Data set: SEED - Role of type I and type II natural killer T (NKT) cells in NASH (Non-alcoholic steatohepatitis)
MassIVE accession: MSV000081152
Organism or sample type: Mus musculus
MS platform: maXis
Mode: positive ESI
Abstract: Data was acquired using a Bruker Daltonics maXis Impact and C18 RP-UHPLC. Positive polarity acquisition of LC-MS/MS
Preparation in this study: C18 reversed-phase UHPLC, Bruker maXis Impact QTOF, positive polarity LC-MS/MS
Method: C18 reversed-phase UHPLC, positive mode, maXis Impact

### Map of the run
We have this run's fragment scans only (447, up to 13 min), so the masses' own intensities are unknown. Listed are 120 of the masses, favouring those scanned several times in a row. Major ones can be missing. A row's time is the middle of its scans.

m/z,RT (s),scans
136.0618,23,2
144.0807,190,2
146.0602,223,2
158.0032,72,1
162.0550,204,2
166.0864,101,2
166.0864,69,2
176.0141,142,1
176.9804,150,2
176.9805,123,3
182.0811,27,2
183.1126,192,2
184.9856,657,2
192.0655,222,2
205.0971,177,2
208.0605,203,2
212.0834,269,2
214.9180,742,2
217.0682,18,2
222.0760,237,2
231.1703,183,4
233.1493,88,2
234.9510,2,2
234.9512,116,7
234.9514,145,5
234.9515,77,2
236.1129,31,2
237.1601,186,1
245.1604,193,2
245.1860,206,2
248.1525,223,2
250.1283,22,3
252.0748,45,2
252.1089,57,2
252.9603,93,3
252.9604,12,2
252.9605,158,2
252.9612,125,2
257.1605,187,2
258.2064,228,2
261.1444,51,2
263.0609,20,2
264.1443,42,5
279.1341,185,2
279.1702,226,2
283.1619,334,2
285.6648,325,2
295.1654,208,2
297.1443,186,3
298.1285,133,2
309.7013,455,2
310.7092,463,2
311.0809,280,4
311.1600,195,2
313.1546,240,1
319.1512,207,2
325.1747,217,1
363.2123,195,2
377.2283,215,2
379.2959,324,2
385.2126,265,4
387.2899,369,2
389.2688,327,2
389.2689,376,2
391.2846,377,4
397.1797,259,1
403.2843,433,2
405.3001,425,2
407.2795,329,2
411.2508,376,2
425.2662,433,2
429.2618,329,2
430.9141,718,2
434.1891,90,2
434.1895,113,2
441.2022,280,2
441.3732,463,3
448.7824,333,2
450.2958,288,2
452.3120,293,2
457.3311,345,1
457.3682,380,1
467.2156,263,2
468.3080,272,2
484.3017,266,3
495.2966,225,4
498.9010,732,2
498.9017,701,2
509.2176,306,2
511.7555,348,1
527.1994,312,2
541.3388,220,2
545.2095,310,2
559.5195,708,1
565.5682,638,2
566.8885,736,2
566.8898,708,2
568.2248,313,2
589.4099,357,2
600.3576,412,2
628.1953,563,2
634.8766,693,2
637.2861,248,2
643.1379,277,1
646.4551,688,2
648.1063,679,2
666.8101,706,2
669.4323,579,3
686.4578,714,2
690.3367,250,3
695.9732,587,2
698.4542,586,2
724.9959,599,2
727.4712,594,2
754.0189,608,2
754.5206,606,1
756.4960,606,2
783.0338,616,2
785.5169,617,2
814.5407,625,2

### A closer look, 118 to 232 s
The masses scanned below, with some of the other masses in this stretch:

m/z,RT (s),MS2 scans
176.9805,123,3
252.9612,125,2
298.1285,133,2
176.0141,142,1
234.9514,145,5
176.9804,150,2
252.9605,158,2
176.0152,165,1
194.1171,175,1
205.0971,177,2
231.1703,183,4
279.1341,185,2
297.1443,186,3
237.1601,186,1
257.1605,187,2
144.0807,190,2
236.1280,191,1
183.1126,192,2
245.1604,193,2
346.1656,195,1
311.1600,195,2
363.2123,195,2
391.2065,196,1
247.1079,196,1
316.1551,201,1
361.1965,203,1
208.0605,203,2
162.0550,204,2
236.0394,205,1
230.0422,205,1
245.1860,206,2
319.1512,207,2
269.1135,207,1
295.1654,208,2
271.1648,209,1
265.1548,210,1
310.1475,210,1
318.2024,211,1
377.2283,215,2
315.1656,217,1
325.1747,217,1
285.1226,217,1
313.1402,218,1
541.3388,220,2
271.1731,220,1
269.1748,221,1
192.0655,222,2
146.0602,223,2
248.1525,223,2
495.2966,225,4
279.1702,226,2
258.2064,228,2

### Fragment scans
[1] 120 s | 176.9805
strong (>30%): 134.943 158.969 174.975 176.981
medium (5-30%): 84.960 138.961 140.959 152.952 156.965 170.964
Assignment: Likely inorganic or metal-containing ion. Confidence 0.80.

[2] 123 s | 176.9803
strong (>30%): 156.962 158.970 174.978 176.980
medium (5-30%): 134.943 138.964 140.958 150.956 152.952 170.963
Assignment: Likely inorganic or metal-containing ion. Confidence 0.80.

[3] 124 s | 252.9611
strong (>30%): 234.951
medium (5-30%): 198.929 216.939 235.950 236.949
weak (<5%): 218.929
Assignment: Likely inorganic or metal-containing ion. Confidence 0.80.

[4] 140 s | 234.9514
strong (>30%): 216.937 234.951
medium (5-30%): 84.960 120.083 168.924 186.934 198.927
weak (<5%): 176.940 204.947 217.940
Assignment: Likely inorganic or metal-containing ion. Confidence 0.80.

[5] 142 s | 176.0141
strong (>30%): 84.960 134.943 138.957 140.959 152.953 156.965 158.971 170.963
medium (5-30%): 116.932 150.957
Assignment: Likely inorganic or metal-containing ion. Confidence 0.80.

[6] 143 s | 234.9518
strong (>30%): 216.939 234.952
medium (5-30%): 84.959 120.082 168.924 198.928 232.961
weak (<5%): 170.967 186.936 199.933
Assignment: Likely inorganic or metal-containing ion. Confidence 0.80.

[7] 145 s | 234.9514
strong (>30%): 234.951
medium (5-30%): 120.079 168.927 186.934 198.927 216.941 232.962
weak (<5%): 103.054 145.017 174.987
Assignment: Likely inorganic or metal-containing ion. Confidence 0.80.

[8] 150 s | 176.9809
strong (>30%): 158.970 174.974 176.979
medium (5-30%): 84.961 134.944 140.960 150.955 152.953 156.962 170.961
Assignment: Likely inorganic or metal-containing ion. Confidence 0.80.

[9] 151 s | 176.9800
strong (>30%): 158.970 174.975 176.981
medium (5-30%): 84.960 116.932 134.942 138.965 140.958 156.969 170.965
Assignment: Likely inorganic or metal-containing ion. Confidence 0.80.

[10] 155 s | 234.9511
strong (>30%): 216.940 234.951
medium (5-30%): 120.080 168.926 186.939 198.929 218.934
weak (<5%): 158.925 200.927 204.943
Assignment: Likely inorganic or metal-containing ion. Confidence 0.80.

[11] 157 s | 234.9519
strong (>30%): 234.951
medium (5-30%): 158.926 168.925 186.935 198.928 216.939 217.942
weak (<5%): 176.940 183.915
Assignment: Likely inorganic or metal-containing ion. Confidence 0.80.

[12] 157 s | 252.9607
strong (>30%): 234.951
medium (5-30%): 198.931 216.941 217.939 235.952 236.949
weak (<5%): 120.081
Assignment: Likely inorganic or metal-containing ion. Confidence 0.80.

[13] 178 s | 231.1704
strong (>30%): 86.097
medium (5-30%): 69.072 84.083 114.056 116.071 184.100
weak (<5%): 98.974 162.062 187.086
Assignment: Ion C11H23N2O3+, likely [M+H]+ of C11H22N2O3; structure open. Confidence 0.87. Class: Carboxylic acids and derivatives. A better scan would help confirm this.
Annotated peaks: 116.071: C5H10NO2+; 86.097: C5H12N+

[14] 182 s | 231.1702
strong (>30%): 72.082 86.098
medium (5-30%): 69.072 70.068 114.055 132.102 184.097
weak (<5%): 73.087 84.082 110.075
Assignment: Composition C11H23N2O3+; not identified further. A better scan would help confirm this. Much of the strong signal is not assigned to this ion.

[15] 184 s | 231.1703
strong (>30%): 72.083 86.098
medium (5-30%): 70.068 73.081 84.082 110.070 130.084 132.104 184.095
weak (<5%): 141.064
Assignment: Composition C11H23N2O3+; not identified further. A better scan would help confirm this. Much of the strong signal is not assigned to this ion.

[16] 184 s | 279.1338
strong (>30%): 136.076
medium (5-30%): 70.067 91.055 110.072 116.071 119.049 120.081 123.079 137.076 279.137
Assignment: [M+H]+ of C14H18N2O4; a weak lead is tyrosyl-proline, NC(Cc1ccc(O)cc1)C(=O)N1CCCC1C(=O)O or something close to it. Confidence 0.63.
Annotated peaks: 279.137: C14H19N2O4+ precursor; 136.076: C8H10NO+; 120.081: C8H10N+; 119.049: C8H7O+; 116.071: C5H10NO2+; 91.055: C7H7+

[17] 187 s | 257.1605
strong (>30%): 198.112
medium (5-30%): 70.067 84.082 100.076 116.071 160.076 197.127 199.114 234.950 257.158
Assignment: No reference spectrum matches. Formula candidates: C11H21N4O3+, score 0.14. Fragments with one fitting formula: 116.071 C5H10NO2+, 100.076 C5H10NO+.

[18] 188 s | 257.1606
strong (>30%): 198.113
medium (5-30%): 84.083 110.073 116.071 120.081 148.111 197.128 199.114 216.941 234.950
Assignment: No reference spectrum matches. Formula: undetermined. Fragments with one fitting formula: 120.081 C8H10N+, 116.071 C5H10NO2+.

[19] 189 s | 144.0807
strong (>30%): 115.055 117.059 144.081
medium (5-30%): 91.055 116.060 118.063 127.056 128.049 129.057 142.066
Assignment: Composition C10H10N+; not identified further. A better scan would help confirm this.

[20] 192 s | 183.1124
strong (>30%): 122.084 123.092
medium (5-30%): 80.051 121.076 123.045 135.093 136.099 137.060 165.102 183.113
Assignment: Ion C9H15N2O2+, likely [M+H]+ of C9H14N2O2; structure open. Confidence 0.89. Class: Diazines.
Annotated peaks: 183.113: C9H15N2O2+ precursor; 165.102: C9H13N2O+ loss of H2O; 137.060: C8H9O2+ loss of CH6N2; 136.099: C8H12N2+•; 135.093: C8H11N2+ loss of CH4O2; 123.092: C7H11N2+ loss of C2H4O2; 123.045: C7H7O2+ loss of C2H8N2; 122.084: C7H10N2+•; 121.076: C7H9N2+ loss of C2H6O2
Candidates for C9H14N2O2 [M+H]+, with the chance of each: Cc1cnc(C)c(CC(O)CO)n1 (in silico), p=0.06; Cc1cnc(CC(O)CO)c(C)n1 (in silico), p=0.04; 3-(5,6-dimethylpyrazin-2-yl)propane-1,2-diol, Cc1ncc(CC(O)CO)nc1C (in silico), p=0.04; other, p=0.86

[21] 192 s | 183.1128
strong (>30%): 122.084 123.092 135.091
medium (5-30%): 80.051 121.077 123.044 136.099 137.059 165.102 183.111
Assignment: Ion C9H15N2O2+, likely [M+H]+ of C9H14N2O2; structure open. Confidence 0.89.
Annotated peaks: 183.111: C9H15N2O2+ precursor; 165.102: C9H13N2O+ loss of H2O; 137.059: C8H9O2+ loss of CH6N2; 136.099: C8H12N2+•; 135.091: C8H11N2+ loss of CH4O2; 123.092: C7H11N2+ loss of C2H4O2; 123.044: C7H7O2+ loss of C2H8N2; 122.084: C7H10N2+•; 121.077: C7H9N2+ loss of C2H6O2
Candidates for C9H14N2O2 [M+H]+, with the chance of each: Cc1cnc(C)c(CC(O)CO)n1 (in silico), p=0.06; Cc1cnc(CC(O)CO)c(C)n1 (in silico), p=0.04; 3-(5,6-dimethylpyrazin-2-yl)propane-1,2-diol, Cc1ncc(CC(O)CO)nc1C (in silico), p=0.04; other, p=0.86

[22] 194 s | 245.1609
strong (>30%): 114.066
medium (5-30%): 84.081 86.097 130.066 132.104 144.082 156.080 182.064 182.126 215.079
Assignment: Ion C10H21N4O3+, likely [M+H]+ of C10H20N4O3; structure open. Confidence 0.92. Class: Carboxylic acids and derivatives. A better scan would help confirm this.
Annotated peaks: 130.066: C9H8N+; 114.066: C4H8N3O+; 86.097: C5H12N+; 84.081: C5H10N+
Candidates for C10H20N4O3 [M+H]+, with the chance of each: CCC(C)C(NC(=O)CN(C)C(=N)N)C(=O)O, p=0.10; CC(C)CC(NC(=O)CN(C)C(=N)N)C(=O)O, p=0.09; other, p=0.81

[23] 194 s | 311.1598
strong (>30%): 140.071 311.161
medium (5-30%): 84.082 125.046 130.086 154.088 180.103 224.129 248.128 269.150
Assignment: Ion C15H23N2O5+, likely [M+H]+ of C15H22N2O5; structure open. Confidence 0.89. Class: Carboxylic acids and derivatives.
Annotated peaks: 269.150: C13H21N2O4+ loss of C2H2O; 248.128: C14H18NO3+ loss of CH5NO2; 224.129: C12H18NO3+ loss of C3H5NO2; 140.071: C7H10NO2+; 130.086: C6H12NO2+; 125.046: C6H7NO2+•; 84.082: C5H10N+
Candidates for C15H22N2O5 [M+H]+, with the chance of each: COc1cn(CCCCC(NC(C)=O)C(=O)O)c(C)cc1=O (in silico), p=0.07; CCc1c(O)c(=O)ccn1CCCCC(NC(C)=O)C(=O)O (in silico), p=0.03; other, p=0.90

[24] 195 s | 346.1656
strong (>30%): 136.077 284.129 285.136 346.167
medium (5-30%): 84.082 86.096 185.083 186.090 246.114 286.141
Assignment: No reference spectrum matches. Formula: undetermined. Fragments with one fitting formula: 86.096 C5H12N+.

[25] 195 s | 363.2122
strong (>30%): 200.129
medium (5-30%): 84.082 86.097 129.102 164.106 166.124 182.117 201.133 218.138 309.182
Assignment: Tentative composition C16H31N2O7+. Confidence 0.70.
Annotated peaks: 309.182: C16H25N2O4+ loss of 3 H2O; 218.138: C10H20NO4+; 200.129: C10H18NO3+; 182.117: C10H16NO2+; 166.124: C10H16NO+; 164.106: C10H14NO+; 129.102: C6H13N2O+; 86.097: C5H12N+; 84.082: C5H10N+
Candidates for C16H30N2O7 [M+H]+, with the chance of each: CC(C)C(NC(=O)C(NCC1(O)OCCC(O)C1O)C(C)C)C(=O)O (in silico), p=0.17; other, p=0.83

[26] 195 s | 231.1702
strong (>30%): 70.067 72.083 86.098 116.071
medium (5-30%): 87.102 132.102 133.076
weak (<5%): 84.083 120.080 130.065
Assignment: Composition C11H23N2O3+; not identified further. A better scan would help confirm this. Much of the strong signal is not assigned to this ion.

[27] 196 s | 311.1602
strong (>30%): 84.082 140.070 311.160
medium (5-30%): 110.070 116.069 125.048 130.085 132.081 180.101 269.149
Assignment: Tentative composition C15H23N2O5+. Confidence 0.52.
Annotated peaks: 311.160: C15H23N2O5+ precursor; 269.149: C13H21N2O4+ loss of C2H2O; 180.101: C10H14NO2+; 140.070: C7H10NO2+; 132.081: C9H10N+; 125.048: C6H7NO2+•

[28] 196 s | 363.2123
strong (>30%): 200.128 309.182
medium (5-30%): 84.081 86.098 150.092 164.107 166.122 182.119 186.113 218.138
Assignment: Tentative composition C16H31N2O7+. A better scan would help confirm this. Confidence 0.69.
Annotated peaks: 309.182: C16H25N2O4+ loss of 3 H2O; 218.138: C10H20NO4+; 200.128: C10H18NO3+; 186.113: C9H16NO3+; 182.119: C10H16NO2+; 166.122: C10H16NO+; 164.107: C10H14NO+; 150.092: C9H12NO+; 84.081: C5H10N+
Candidates for C16H30N2O7 [M+H]+, with the chance of each: CC(C)C(NC(=O)C(NCC1(O)OCCC(O)C1O)C(C)C)C(=O)O (in silico), p=0.11; other, p=0.89

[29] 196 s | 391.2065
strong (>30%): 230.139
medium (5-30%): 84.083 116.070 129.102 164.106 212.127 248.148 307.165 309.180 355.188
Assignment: Tentative composition C17H31N2O8+. A better scan would help confirm this. Confidence 0.66.
Annotated peaks: 355.188: C17H27N2O6+ loss of 2 H2O; 307.165: C16H23N2O4+; 230.139: C11H20NO4+; 164.106: C10H14NO+; 129.102: C6H13N2O+; 116.070: C5H10NO2+
Candidates for C17H30N2O8 [M+H]+, with the chance of each: CC(C)CC(NCC(=O)C(O)C(O)C(O)CO)C(=O)N1CCCC1C(=O)O (in silico), p=0.11; other, p=0.89

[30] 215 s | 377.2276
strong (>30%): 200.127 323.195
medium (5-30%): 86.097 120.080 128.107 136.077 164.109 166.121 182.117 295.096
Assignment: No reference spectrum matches. Formula: undetermined. Fragments with one fitting formula: 128.107 C7H14NO+, 86.097 C5H12N+. Commonly read as 86.097 (leucine or isoleucine immonium), though other structures fit.

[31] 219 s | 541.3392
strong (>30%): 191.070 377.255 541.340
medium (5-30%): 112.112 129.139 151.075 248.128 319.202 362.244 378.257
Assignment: Ion C30H45N4O5+, likely [M+H]+ of C30H44N4O5; structure open. Confidence 0.87.
Annotated peaks: 541.340: C30H45N4O5+ precursor; 377.255: C20H33N4O3+; 362.244: C20H32N3O3+; 319.202: C18H27N2O3+; 248.128: C14H18NO3+; 191.070: C11H11O3+; 151.075: C9H11O2+; 129.139: C7H17N2+; 112.112: C7H14N+

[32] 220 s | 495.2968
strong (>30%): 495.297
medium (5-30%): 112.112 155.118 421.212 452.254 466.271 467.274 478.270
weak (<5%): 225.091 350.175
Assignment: Ion C28H39N4O4+, likely [M+H]+ of C28H38N4O4; structure open. Confidence 0.77.
Annotated peaks: 495.297: C28H39N4O4+ precursor; 478.270: C28H36N3O4+ loss of NH3; 466.271: C27H36N3O4+ loss of CH3N; 452.254: C26H34N3O4+ loss of C2H5N; 421.212: C25H29N2O4+ loss of C3H10N2; 350.175: C22H24NO3+; 225.091: C15H13O2+; 155.118: C8H15N2O+; 112.112: C7H14N+
Candidates for C28H38N4O4 [M+H]+, with the chance of each: O=C1CC2NCCCNCCCCN(CCCN1)C(=O)CCc1ccc(O)c(c1)Oc1ccc2cc1 (in silico), p=0.17; other, p=0.83

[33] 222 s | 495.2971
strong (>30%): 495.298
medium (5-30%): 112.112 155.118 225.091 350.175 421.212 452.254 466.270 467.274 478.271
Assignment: Ion C28H39N4O4+, likely [M+H]+ of C28H38N4O4; structure open. Confidence 0.77. Class: Macrolactams.
Annotated peaks: 495.298: C28H39N4O4+ precursor; 478.271: C28H36N3O4+ loss of NH3; 466.270: C27H36N3O4+ loss of CH3N; 452.254: C26H34N3O4+ loss of C2H5N; 421.212: C25H29N2O4+ loss of C3H10N2; 350.175: C22H24NO3+; 225.091: C15H13O2+; 155.118: C8H15N2O+; 112.112: C7H14N+
Candidates for C28H38N4O4 [M+H]+, with the chance of each: O=C1CC2NCCCNCCCCN(CCCN1)C(=O)CCc1ccc(O)c(c1)Oc1ccc2cc1 (in silico), p=0.17; other, p=0.83

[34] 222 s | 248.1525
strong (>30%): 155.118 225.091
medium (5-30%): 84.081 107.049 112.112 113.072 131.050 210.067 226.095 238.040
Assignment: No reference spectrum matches. Formula: undetermined. Fragments with one fitting formula: 155.118 C8H15N2O+, 113.072 C5H9N2O+, 112.112 C7H14N+, 84.081 C5H10N+. Commonly read as 84.081 (lysine or pipecolate immonium), though other structures fit.

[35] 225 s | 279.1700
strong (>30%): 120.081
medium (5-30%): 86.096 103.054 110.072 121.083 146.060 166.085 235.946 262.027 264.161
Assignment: Ion C15H23N2O3+, likely [M+H]+ of C15H22N2O3; structure open. A better scan would help confirm this. Confidence 0.91.
Annotated peaks: 146.060: C9H8NO+; 120.081: C8H10N+; 103.054: C8H7+; 86.096: C5H12N+
Candidates for C15H22N2O3 [M+H]+, with the chance of each: H-Phe-Leu-OH, CC(C)CC(NC(=O)C(N)Cc1ccccc1)C(=O)O, p=0.12; Phenylalanylisoleucine, CCC(C)C(NC(=O)C(N)Cc1ccccc1)C(=O)O, p=0.03; other, p=0.85

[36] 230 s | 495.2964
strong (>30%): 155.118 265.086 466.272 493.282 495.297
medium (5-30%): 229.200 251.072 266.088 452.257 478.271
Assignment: Tentative composition C28H39N4O4+. A better scan would help confirm this.

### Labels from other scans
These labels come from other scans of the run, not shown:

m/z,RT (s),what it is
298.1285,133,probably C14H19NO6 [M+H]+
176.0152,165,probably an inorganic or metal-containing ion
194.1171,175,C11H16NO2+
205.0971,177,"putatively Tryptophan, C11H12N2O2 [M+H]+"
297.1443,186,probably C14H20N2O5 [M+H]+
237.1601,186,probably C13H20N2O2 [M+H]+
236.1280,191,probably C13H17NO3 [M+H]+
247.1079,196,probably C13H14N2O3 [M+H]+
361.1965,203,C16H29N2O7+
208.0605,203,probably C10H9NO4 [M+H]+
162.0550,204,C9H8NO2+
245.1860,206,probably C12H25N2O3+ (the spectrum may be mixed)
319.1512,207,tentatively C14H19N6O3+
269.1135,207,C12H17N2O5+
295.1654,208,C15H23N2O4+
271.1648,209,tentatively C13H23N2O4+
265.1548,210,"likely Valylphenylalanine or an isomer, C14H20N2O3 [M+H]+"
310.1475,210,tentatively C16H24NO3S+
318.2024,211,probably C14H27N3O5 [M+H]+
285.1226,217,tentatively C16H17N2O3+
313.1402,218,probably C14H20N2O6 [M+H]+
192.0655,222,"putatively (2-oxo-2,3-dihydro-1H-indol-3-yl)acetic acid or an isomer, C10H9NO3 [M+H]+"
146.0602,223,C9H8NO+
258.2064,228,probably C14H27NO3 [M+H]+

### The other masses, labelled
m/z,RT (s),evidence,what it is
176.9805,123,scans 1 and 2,probably an inorganic or metal-containing ion
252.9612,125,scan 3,probably an inorganic or metal-containing ion
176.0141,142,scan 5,probably an inorganic or metal-containing ion
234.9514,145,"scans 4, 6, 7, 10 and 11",probably an inorganic or metal-containing ion
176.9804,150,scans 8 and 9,probably an inorganic or metal-containing ion
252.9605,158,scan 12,probably an inorganic or metal-containing ion
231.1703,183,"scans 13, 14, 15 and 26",probably C11H22N2O3 [M+H]+
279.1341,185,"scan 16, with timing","tentatively tyrosyl-proline or an isomer, C14H18N2O4 [M+H]+, though it may just be [M+H-H2O]+ of the molecule that gives 297.1443 (C14H20N2O5)"
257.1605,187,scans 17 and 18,not assigned
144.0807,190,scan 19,probably C10H10N+
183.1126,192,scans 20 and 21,probably C9H14N2O2 [M+H]+
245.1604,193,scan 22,probably C10H20N4O3 [M+H]+
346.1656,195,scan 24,not assigned
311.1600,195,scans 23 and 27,probably C15H22N2O5 [M+H]+
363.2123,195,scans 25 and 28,tentatively C16H31N2O7+
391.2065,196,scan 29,tentatively C17H31N2O8+
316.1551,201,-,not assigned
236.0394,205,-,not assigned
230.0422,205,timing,probably [M+Na]+ of the molecule that gives 208.0605 (C10H9NO4)
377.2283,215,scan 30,not assigned
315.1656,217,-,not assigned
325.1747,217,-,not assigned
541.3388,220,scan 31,probably C30H44N4O5 [M+H]+
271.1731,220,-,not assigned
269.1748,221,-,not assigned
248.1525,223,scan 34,not assigned
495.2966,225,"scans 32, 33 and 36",probably C28H38N4O4 [M+H]+
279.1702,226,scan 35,probably C15H22N2O3 [M+H]+

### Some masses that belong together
- At 203 s, 2 masses probably come from one molecule, C10H9NO4: 208.0605 [M+H]+ and 230.0422 [M+Na]+.